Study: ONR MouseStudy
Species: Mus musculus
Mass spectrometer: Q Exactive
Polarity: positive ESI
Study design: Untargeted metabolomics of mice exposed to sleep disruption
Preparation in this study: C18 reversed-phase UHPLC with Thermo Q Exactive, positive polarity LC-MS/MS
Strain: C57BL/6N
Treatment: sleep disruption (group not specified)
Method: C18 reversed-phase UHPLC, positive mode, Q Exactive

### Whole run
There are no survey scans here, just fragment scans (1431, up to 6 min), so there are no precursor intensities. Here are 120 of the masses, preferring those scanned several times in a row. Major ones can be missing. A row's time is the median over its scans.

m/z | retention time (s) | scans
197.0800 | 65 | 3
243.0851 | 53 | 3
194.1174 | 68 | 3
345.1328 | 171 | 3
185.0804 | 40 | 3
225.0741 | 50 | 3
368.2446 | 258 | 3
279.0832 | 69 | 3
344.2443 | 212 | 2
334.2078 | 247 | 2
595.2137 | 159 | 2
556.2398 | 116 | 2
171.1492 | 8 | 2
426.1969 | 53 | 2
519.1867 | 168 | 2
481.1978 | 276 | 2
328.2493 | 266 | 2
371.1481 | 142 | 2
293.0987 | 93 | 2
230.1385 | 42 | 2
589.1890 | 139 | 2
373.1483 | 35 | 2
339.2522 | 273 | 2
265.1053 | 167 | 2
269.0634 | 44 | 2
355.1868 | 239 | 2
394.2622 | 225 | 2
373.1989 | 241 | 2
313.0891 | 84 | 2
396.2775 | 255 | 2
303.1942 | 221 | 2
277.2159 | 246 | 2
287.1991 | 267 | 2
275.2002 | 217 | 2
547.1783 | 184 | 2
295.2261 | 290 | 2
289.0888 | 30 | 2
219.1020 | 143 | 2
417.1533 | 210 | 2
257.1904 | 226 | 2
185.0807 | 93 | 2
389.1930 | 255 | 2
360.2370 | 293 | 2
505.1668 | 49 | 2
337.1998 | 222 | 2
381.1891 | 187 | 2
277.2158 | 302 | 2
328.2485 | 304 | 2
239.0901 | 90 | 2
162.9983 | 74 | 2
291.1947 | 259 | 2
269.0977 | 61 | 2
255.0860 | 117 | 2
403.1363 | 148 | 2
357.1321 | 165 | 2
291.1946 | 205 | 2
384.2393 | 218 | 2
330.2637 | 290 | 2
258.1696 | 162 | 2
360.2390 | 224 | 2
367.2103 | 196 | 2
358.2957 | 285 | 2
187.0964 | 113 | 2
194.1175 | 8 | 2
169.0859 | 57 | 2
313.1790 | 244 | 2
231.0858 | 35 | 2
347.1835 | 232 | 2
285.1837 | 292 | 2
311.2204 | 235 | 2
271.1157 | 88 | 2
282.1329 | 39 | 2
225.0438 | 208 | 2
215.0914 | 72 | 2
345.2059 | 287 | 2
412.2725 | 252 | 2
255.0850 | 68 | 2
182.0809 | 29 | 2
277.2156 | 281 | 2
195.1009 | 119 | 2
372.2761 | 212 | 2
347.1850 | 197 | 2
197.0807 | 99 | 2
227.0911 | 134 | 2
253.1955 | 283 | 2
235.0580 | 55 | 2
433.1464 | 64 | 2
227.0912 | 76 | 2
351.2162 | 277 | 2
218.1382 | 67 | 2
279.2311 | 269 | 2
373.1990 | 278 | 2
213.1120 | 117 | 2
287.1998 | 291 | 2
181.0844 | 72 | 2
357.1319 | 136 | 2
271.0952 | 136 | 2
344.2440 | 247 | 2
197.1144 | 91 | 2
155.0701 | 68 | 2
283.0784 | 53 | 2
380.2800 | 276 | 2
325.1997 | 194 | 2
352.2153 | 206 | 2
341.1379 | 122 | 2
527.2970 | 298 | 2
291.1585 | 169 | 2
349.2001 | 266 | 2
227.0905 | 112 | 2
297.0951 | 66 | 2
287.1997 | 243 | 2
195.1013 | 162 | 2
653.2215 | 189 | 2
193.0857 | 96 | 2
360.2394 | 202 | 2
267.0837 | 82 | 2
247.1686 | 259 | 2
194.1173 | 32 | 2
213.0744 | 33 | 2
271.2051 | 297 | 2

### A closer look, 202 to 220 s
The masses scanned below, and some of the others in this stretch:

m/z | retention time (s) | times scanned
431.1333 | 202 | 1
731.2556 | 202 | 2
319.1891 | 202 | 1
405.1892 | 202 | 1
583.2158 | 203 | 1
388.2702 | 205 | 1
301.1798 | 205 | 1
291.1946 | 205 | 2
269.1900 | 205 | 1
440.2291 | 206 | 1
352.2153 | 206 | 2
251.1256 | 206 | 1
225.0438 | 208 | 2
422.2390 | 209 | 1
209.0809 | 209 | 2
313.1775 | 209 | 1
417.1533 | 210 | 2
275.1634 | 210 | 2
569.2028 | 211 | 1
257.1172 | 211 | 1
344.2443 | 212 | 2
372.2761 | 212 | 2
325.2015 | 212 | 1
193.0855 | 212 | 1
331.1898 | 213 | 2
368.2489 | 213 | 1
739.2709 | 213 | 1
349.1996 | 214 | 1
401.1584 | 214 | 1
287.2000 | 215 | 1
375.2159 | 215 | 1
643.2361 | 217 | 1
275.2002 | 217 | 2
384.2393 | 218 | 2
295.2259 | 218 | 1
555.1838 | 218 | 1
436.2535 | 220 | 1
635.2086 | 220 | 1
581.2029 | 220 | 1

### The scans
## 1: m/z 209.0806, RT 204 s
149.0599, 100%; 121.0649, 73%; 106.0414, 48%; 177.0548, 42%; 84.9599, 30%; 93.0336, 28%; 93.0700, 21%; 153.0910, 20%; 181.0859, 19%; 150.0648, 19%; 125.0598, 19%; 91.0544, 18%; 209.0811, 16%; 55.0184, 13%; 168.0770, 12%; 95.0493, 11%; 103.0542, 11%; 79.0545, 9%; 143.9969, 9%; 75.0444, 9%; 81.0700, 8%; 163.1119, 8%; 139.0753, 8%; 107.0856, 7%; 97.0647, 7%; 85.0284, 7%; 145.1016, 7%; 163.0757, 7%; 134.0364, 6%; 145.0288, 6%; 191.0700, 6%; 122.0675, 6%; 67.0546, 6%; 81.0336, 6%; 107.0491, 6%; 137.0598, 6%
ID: Ion formula C11H13O4+; adduct and structure open. Confidence 1.00.
Fragment ions:
209.0811 C11H13O4+ precursor
191.0700 C11H11O3+ loss of H2O
181.0859 C10H13O3+ loss of CO
177.0548 C10H9O3+ loss of CH4O
163.0757 C10H11O2+ loss of CH2O2
153.0910 C9H13O2+ loss of C2O2
149.0599 C9H9O2+ loss of C2H4O2
145.0288 C9H5O2+
139.0753 C8H11O2+ loss of C3H2O2
137.0598 C8H9O2+ loss of C3H4O2
125.0598 C7H9O2+ loss of C4H4O2
121.0649 C8H9O+ loss of C3H4O3
107.0856 C8H11+
107.0491 C7H7O+
106.0414 C7H6O+•
103.0542 C8H7+
97.0647 C6H9O+
95.0493 C6H7O+
93.0700 C7H9+
93.0336 C6H5O+
91.0544 C7H7+
85.0284 C4H5O2+
81.0700 C6H9+
81.0336 C5H5O+
79.0545 C6H7+
75.0444 C3H7O2+
67.0546 C5H7+
55.0184 C3H3O+

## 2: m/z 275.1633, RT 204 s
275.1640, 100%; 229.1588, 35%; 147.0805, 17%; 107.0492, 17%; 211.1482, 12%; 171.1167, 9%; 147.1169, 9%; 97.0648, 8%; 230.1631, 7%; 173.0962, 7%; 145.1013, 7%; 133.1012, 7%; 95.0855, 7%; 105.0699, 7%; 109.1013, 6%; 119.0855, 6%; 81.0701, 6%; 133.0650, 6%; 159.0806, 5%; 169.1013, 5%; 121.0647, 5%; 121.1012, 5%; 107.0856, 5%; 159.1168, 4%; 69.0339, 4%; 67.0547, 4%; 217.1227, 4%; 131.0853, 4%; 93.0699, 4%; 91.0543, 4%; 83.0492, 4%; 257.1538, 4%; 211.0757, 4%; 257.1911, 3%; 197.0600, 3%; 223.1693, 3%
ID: Ion formula C17H23O3+; adduct and structure open. Confidence 1.00.
Fragment ions:
275.1640 C17H23O3+ precursor
257.1538 C17H21O2+ loss of H2O
229.1588 C16H21O+ loss of CH2O2
217.1227 C14H17O2+ loss of C3H6O
211.1482 C16H19+ loss of CH2O2 + H2O
173.0962 C12H13O+
171.1167 C13H15+
169.1013 C13H13+
159.1168 C12H15+
159.0806 C11H11O+
147.1169 C11H15+
147.0805 C10H11O+
145.1013 C11H13+
133.1012 C10H13+
133.0650 C9H9O+
131.0853 C10H11+
121.1012 C9H13+
121.0647 C8H9O+
119.0855 C9H11+
109.1013 C8H13+
107.0856 C8H11+
107.0492 C7H7O+
105.0699 C8H9+
97.0648 C6H9O+
95.0855 C7H11+
93.0699 C7H9+
91.0543 C7H7+
83.0492 C5H7O+
81.0701 C6H9+
69.0339 C4H5O+
67.0547 C5H7+

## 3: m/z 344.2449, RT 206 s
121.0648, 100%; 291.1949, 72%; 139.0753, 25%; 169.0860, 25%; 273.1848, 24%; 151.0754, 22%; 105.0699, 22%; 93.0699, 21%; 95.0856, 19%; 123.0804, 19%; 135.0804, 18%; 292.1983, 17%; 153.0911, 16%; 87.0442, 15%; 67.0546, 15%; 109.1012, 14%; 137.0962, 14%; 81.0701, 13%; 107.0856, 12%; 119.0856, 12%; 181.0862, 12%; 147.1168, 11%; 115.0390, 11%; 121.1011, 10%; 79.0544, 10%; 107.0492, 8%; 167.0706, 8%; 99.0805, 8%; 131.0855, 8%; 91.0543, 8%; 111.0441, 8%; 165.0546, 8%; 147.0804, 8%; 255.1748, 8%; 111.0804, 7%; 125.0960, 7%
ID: C18H34NO5+; most likely C18H30O5 as [M+NH4]+. No structure assigned. Confidence 0.98.
Fragment ions:
291.1949 C18H27O3+ loss of 2 H2O + NH3
273.1848 C18H25O2+
255.1748 C18H23O+
181.0862 C10H13O3+
169.0860 C9H13O3+
167.0706 C9H11O3+
165.0546 C9H9O3+
153.0911 C9H13O2+
151.0754 C9H11O2+
147.1168 C11H15+
147.0804 C10H11O+
139.0753 C8H11O2+
137.0962 C9H13O+
135.0804 C9H11O+
131.0855 C10H11+
125.0960 C8H13O+
123.0804 C8H11O+
121.1011 C9H13+
121.0648 C8H9O+
119.0856 C9H11+
115.0390 C5H7O3+
111.0804 C7H11O+
111.0441 C6H7O2+
109.1012 C8H13+
107.0856 C8H11+
107.0492 C7H7O+
105.0699 C8H9+
99.0805 C6H11O+
95.0856 C7H11+
93.0699 C7H9+
91.0543 C7H7+
87.0442 C4H7O2+
81.0701 C6H9+
79.0544 C6H7+
67.0546 C5H7+

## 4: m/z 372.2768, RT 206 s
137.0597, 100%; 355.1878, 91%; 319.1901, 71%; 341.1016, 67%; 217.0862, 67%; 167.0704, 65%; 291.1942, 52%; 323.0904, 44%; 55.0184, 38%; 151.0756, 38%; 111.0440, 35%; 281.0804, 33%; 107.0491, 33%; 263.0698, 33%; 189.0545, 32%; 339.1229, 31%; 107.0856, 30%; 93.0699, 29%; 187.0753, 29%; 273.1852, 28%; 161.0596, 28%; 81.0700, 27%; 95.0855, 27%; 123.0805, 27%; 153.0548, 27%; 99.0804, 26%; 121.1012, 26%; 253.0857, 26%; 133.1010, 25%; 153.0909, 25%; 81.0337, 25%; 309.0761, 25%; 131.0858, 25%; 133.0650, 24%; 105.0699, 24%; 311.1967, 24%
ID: Fragments with one fitting formula: 153.0548 C8H9O3+, 133.1010 C10H13+, 131.0858 C10H11+, 121.1012 C9H13+, 107.0856 C8H11+, 105.0699 C8H9+, 95.0855 C7H11+, 93.0699 C7H9+, 81.0700 C6H9+, 81.0337 C5H5O+, 55.0184 C3H3O+.

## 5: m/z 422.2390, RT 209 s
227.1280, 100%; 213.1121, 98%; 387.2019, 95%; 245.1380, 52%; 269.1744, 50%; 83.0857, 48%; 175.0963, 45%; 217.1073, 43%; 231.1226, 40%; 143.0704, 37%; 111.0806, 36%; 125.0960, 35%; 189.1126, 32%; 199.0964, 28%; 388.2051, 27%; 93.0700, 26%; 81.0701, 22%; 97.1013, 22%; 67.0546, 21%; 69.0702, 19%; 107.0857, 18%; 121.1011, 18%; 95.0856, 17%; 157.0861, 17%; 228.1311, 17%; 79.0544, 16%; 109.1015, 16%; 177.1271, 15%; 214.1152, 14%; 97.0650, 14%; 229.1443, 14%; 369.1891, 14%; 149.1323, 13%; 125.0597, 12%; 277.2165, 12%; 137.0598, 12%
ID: Tentative composition C19H36NO9+.
Fragment ions:
387.2019 C19H31O8+ loss of H2O + NH3
369.1891 C19H29O7+ loss of 2 H2O + NH3
277.2165 C18H29O2+
269.1744 C15H25O4+
245.1380 C12H21O5+
231.1226 C11H19O5+
229.1443 C12H21O4+
227.1280 C12H19O4+
217.1073 C10H17O5+
213.1121 C11H17O4+
199.0964 C10H15O4+
189.1126 C9H17O4+
177.1271 C12H17O+
175.0963 C8H15O4+
157.0861 C8H13O3+
149.1323 C11H17+
143.0704 C7H11O3+
137.0598 C8H9O2+
125.0960 C8H13O+
125.0597 C7H9O2+
121.1011 C9H13+
111.0806 C7H11O+
109.1015 C8H13+
107.0857 C8H11+
97.1013 C7H13+
97.0650 C6H9O+
95.0856 C7H11+
93.0700 C7H9+
83.0857 C6H11+
81.0701 C6H9+
79.0544 C6H7+
69.0702 C5H9+
67.0546 C5H7+

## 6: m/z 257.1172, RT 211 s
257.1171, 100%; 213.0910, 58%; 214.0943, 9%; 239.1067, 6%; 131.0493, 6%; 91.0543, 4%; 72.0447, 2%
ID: Ion formula C16H17O3+; adduct and structure open. Confidence 1.00.
Fragment ions:
257.1171 C16H17O3+ precursor
239.1067 C16H15O2+ loss of H2O
213.0910 C14H13O2+ loss of C2H4O
131.0493 C9H7O+
91.0543 C7H7+

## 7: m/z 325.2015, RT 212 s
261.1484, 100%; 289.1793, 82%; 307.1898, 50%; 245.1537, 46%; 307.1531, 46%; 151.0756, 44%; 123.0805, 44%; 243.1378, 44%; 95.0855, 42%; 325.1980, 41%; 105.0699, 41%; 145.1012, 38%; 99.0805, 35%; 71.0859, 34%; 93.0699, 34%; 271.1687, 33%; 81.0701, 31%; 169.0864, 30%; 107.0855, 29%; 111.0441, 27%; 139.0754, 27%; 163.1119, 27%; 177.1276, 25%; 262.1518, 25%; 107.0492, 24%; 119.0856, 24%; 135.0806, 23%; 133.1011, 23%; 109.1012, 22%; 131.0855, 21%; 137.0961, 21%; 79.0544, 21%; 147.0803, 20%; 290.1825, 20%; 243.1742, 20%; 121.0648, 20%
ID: Tentative composition C18H29O5+. Confidence 0.81.
Fragment ions:
325.1980 C18H29O5+ precursor
307.1898 C18H27O4+ loss of H2O
289.1793 C18H25O3+ loss of 2 H2O
271.1687 C18H23O2+ loss of 3 H2O
261.1484 C16H21O3+
245.1537 C16H21O2+
243.1742 C17H23O+
243.1378 C16H19O2+
177.1276 C12H17O+
169.0864 C9H13O3+
163.1119 C11H15O+
151.0756 C9H11O2+
147.0803 C10H11O+
145.1012 C11H13+
139.0754 C8H11O2+
137.0961 C9H13O+
135.0806 C9H11O+
133.1011 C10H13+
131.0855 C10H11+
123.0805 C8H11O+
121.0648 C8H9O+
119.0856 C9H11+
111.0441 C6H7O2+
109.1012 C8H13+
107.0855 C8H11+
107.0492 C7H7O+
105.0699 C8H9+
99.0805 C6H11O+
95.0855 C7H11+
93.0699 C7H9+
81.0701 C6H9+
79.0544 C6H7+
71.0859 C5H11+

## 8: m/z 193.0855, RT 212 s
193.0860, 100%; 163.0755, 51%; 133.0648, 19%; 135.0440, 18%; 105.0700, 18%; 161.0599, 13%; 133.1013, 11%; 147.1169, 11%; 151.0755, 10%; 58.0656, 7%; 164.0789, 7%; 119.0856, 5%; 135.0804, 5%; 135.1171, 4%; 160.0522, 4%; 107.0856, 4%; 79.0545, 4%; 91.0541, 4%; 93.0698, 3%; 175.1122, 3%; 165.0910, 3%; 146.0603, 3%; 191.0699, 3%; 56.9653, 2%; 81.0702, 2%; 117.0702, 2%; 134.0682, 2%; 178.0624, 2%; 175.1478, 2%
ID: Ion formula C11H13O3+; adduct and structure open. Confidence 0.99.
Fragment ions:
193.0860 C11H13O3+ precursor
165.0910 C10H13O2+ loss of CO
163.0755 C10H11O2+ loss of CH2O
161.0599 C10H9O2+ loss of CH4O
151.0755 C9H11O2+ loss of C2H2O
135.0804 C9H11O+ loss of C2H2O2
135.0440 C8H7O2+ loss of C3H6O
133.0648 C9H9O+ loss of C2H4O2
119.0856 C9H11+ loss of C2H2O3
117.0702 C9H9+ loss of C2H4O3
107.0856 C8H11+ loss of C3H2O3
105.0700 C8H9+ loss of C3H4O3
93.0698 C7H9+
91.0541 C7H7+
81.0702 C6H9+
79.0545 C6H7+
Ranked candidates for C11H12O3 [M+H]+:
7-methoxy-6,7-dihydro-5H-cyclopenta[f][1,3]benzodioxole, COC1CCc2cc3c(cc21)OCO3, p=0.08
Sarisan, C=CCc1cc2c(cc1OC)OCO2, p=0.04
none of these, p=0.88

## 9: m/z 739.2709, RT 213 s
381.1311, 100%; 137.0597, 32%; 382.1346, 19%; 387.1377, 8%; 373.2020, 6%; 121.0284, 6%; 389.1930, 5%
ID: Tentative composition C40H44NaO12+. Confidence 0.79.
Fragment ions:
389.1930 C20H30NaO6+
381.1311 C20H22NaO6+
373.2020 C22H29O5+
137.0597 C8H9O2+
121.0284 C7H5O2+

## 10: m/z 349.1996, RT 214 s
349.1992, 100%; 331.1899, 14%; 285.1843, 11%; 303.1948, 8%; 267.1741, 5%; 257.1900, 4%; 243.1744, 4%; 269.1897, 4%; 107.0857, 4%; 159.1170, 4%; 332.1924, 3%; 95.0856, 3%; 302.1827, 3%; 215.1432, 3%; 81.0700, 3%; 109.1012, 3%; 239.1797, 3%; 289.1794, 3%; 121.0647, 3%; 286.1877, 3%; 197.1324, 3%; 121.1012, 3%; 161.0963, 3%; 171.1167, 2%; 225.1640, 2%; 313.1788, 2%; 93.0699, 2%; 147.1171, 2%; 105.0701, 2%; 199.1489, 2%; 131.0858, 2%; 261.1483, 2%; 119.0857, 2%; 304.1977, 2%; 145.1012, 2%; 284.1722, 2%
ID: Appears at about the same time as scan 3, and together they fit one molecule, C18H30O5, as [M+NH4]+ there and [M+Na]+ here. Going by this scan only: Ion formula C20H29O5+; adduct and structure open. Confidence 1.00.
Fragment ions:
349.1992 C20H29O5+ precursor
331.1899 C20H27O4+ loss of H2O
313.1788 C20H25O3+ loss of 2 H2O
303.1948 C19H27O3+ loss of CH2O2
289.1794 C18H25O3+ loss of C2H4O2
285.1843 C19H25O2+ loss of CH2O2 + H2O
269.1897 C19H25O+ loss of CH4O4
267.1741 C19H23O+
261.1483 C16H21O3+ loss of C4H8O2
257.1900 C18H25O+ loss of C2H4O4
243.1744 C17H23O+
239.1797 C18H23+
225.1640 C17H21+
215.1432 C15H19O+
199.1489 C15H19+
197.1324 C15H17+
171.1167 C13H15+
161.0963 C11H13O+
159.1170 C12H15+
147.1171 C11H15+
145.1012 C11H13+
131.0858 C10H11+
121.1012 C9H13+
121.0647 C8H9O+
119.0857 C9H11+
109.1012 C8H13+
107.0857 C8H11+
105.0701 C8H9+
95.0856 C7H11+
93.0699 C7H9+
81.0700 C6H9+

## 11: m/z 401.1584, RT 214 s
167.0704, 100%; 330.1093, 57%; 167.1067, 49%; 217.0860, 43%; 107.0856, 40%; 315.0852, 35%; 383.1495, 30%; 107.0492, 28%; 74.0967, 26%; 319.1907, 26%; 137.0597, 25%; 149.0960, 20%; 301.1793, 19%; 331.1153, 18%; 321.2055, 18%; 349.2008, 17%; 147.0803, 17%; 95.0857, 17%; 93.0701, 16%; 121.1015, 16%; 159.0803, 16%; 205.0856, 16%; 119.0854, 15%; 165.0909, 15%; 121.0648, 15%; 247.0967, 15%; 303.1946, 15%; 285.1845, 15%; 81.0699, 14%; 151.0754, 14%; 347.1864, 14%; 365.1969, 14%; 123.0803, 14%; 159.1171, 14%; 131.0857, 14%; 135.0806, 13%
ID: Tentative composition C22H25O7+. Confidence 0.86.
Fragment ions:
383.1495 C22H23O6+ loss of H2O
330.1093 C18H18O6+•
315.0852 C17H15O6+ loss of C5H10O
301.1793 C19H25O3+ loss of C3O4
285.1845 C19H25O2+
247.0967 C14H15O4+
217.0860 C13H13O3+
205.0856 C12H13O3+
167.1067 C10H15O2+
167.0704 C9H11O3+
165.0909 C10H13O2+
159.1171 C12H15+
159.0803 C11H11O+
151.0754 C9H11O2+
149.0960 C10H13O+
147.0803 C10H11O+
137.0597 C8H9O2+
135.0806 C9H11O+
131.0857 C10H11+
123.0803 C8H11O+
121.1015 C9H13+
121.0648 C8H9O+
119.0854 C9H11+
107.0856 C8H11+
107.0492 C7H7O+
95.0857 C7H11+
93.0701 C7H9+
81.0699 C6H9+
Ranked candidates:
syringaresinol, COc1cc(C2OCC3C(c4cc(OC)c(O)c(OC)c4)OCC23)cc(OC)c1O as [M+H-H2O]+, p=0.26
C=C1C(=C)C(c2cc(OC)c(O)c(OC)c2)OC1c1cc(OC)c(O)c(OC)c1 as [M+H]+, p=0.04
none of these, p=0.70

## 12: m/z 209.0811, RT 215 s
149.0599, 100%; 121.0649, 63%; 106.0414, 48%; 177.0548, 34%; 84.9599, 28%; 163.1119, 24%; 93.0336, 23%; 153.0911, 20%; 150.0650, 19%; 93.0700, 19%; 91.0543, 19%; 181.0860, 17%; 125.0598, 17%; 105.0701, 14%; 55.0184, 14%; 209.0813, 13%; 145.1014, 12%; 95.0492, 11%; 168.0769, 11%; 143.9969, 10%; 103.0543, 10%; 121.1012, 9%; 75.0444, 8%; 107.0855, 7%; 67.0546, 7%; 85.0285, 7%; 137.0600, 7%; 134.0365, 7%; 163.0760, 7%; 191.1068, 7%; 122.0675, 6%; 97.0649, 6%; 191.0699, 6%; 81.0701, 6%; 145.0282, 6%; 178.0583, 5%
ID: Ion formula C11H13O4+; adduct and structure open. Confidence 1.00.
Fragment ions:
209.0813 C11H13O4+ precursor
191.0699 C11H11O3+ loss of H2O
181.0860 C10H13O3+ loss of CO
177.0548 C10H9O3+ loss of CH4O
163.0760 C10H11O2+ loss of CH2O2
153.0911 C9H13O2+ loss of C2O2
149.0599 C9H9O2+ loss of C2H4O2
145.0282 C9H5O2+
137.0600 C8H9O2+ loss of C3H4O2
125.0598 C7H9O2+ loss of C4H4O2
121.1012 C9H13+ loss of C2O4
121.0649 C8H9O+ loss of C3H4O3
107.0855 C8H11+
106.0414 C7H6O+•
105.0701 C8H9+
103.0543 C8H7+
97.0649 C6H9O+
95.0492 C6H7O+
93.0700 C7H9+
93.0336 C6H5O+
91.0543 C7H7+
85.0285 C4H5O2+
81.0701 C6H9+
75.0444 C3H7O2+
67.0546 C5H7+
55.0184 C3H3O+

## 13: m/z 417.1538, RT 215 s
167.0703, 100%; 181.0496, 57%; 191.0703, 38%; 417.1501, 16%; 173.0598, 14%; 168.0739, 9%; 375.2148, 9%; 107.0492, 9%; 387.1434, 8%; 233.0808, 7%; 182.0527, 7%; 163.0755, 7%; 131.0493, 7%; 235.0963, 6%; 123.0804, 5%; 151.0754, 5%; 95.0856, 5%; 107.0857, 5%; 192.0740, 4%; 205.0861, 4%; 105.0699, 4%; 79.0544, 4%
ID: Ion formula C22H25O8+; adduct and structure open. Confidence 0.97.
Fragment ions:
417.1501 C22H25O8+ precursor
387.1434 C21H23O7+ loss of CH2O
235.0963 C13H15O4+
233.0808 C13H13O4+
205.0861 C12H13O3+
191.0703 C11H11O3+
181.0496 C9H9O4+
173.0598 C11H9O2+
167.0703 C9H11O3+
163.0755 C10H11O2+
151.0754 C9H11O2+
131.0493 C9H7O+
123.0804 C8H11O+
107.0857 C8H11+
107.0492 C7H7O+
105.0699 C8H9+
95.0856 C7H11+
79.0544 C6H7+

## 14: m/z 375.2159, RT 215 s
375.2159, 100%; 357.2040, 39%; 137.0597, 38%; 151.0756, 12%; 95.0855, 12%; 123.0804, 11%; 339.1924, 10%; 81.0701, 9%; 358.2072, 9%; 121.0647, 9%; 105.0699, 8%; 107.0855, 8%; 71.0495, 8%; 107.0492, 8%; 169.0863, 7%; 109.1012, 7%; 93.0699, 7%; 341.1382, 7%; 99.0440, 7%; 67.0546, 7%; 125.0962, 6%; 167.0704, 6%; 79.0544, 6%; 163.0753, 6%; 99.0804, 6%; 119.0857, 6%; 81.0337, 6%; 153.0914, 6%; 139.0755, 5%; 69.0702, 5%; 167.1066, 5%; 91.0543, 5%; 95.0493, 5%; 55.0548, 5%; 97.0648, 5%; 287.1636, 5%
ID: Ion formula C22H31O5+; adduct and structure open. Confidence 0.91.
Fragment ions:
375.2159 C22H31O5+ precursor
287.1636 C18H23O3+ loss of C4H8O2
169.0863 C9H13O3+
167.1066 C10H15O2+
167.0704 C9H11O3+
163.0753 C10H11O2+
153.0914 C9H13O2+
151.0756 C9H11O2+
139.0755 C8H11O2+
137.0597 C8H9O2+
125.0962 C8H13O+
123.0804 C8H11O+
121.0647 C8H9O+
119.0857 C9H11+
109.1012 C8H13+
107.0855 C8H11+
107.0492 C7H7O+
105.0699 C8H9+
99.0804 C6H11O+
99.0440 C5H7O2+
97.0648 C6H9O+
95.0855 C7H11+
95.0493 C6H7O+
93.0699 C7H9+
91.0543 C7H7+
81.0701 C6H9+
81.0337 C5H5O+
79.0544 C6H7+
71.0495 C4H7O+
69.0702 C5H9+
67.0546 C5H7+
55.0548 C4H7+

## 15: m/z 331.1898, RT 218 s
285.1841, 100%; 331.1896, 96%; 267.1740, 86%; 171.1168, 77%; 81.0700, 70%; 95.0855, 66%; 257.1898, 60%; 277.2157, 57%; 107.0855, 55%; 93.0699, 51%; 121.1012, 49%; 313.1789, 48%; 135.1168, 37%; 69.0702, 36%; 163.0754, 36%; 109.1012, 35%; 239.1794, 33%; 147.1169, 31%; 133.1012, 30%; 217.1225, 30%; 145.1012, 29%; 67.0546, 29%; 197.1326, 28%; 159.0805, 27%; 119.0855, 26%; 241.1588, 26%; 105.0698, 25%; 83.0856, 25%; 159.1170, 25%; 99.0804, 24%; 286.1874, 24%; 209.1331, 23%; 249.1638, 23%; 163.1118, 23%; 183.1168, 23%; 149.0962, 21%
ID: Ion formula C20H27O4+; adduct and structure open. Confidence 0.99.
Fragment ions:
331.1896 C20H27O4+ precursor
313.1789 C20H25O3+ loss of H2O
285.1841 C19H25O2+ loss of CH2O2
267.1740 C19H23O+ loss of CH2O2 + H2O
257.1898 C18H25O+ loss of C2H2O3
249.1638 C19H21+
241.1588 C17H21O+ loss of C3H6O3
239.1794 C18H23+ loss of C2H4O4
217.1225 C14H17O2+
209.1331 C16H17+
197.1326 C15H17+
183.1168 C14H15+
171.1168 C13H15+
163.1118 C11H15O+
163.0754 C10H11O2+
159.1170 C12H15+
159.0805 C11H11O+
149.0962 C10H13O+
147.1169 C11H15+
145.1012 C11H13+
135.1168 C10H15+
133.1012 C10H13+
121.1012 C9H13+
119.0855 C9H11+
109.1012 C8H13+
107.0855 C8H11+
105.0698 C8H9+
99.0804 C6H11O+
95.0855 C7H11+
93.0699 C7H9+
83.0856 C6H11+
81.0700 C6H9+
69.0702 C5H9+
67.0546 C5H7+

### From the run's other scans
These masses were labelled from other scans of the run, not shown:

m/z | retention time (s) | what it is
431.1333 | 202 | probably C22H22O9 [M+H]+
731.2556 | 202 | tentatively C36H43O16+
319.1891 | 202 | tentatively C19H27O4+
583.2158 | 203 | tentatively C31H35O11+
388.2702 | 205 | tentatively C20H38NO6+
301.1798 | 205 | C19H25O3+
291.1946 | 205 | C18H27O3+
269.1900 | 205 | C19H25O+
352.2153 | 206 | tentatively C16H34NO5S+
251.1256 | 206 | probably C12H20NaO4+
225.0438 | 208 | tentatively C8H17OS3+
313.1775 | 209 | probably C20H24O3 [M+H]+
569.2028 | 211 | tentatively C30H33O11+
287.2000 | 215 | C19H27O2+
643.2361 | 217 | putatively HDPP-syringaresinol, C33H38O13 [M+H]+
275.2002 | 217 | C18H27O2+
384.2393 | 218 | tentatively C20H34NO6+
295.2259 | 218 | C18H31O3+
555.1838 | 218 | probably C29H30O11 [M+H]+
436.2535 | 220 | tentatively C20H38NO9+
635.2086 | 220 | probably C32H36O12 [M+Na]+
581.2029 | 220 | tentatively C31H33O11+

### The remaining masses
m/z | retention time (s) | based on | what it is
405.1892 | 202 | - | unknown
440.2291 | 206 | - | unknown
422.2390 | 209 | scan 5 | tentatively C19H36NO9+
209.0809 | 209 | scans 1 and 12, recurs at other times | C11H13O4+ (perhaps background, or a peak's tail)
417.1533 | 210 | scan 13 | C22H25O8+
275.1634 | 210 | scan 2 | C17H23O3+
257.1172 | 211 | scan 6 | C16H17O3+
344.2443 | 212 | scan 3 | probably C18H30O5 [M+NH4]+
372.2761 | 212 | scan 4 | unknown
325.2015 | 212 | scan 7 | tentatively C18H29O5+
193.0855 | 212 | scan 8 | C11H13O3+
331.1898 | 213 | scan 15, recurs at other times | C20H27O4+ (perhaps background, or a peak's tail)
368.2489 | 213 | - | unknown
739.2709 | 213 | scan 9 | tentatively C40H44NaO12+
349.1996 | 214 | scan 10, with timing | C20H29O5+, though it may just be [M+Na]+ of the molecule that gives 344.2443 (C18H30O5)
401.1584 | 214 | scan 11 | tentatively C22H25O7+
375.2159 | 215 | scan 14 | C22H31O5+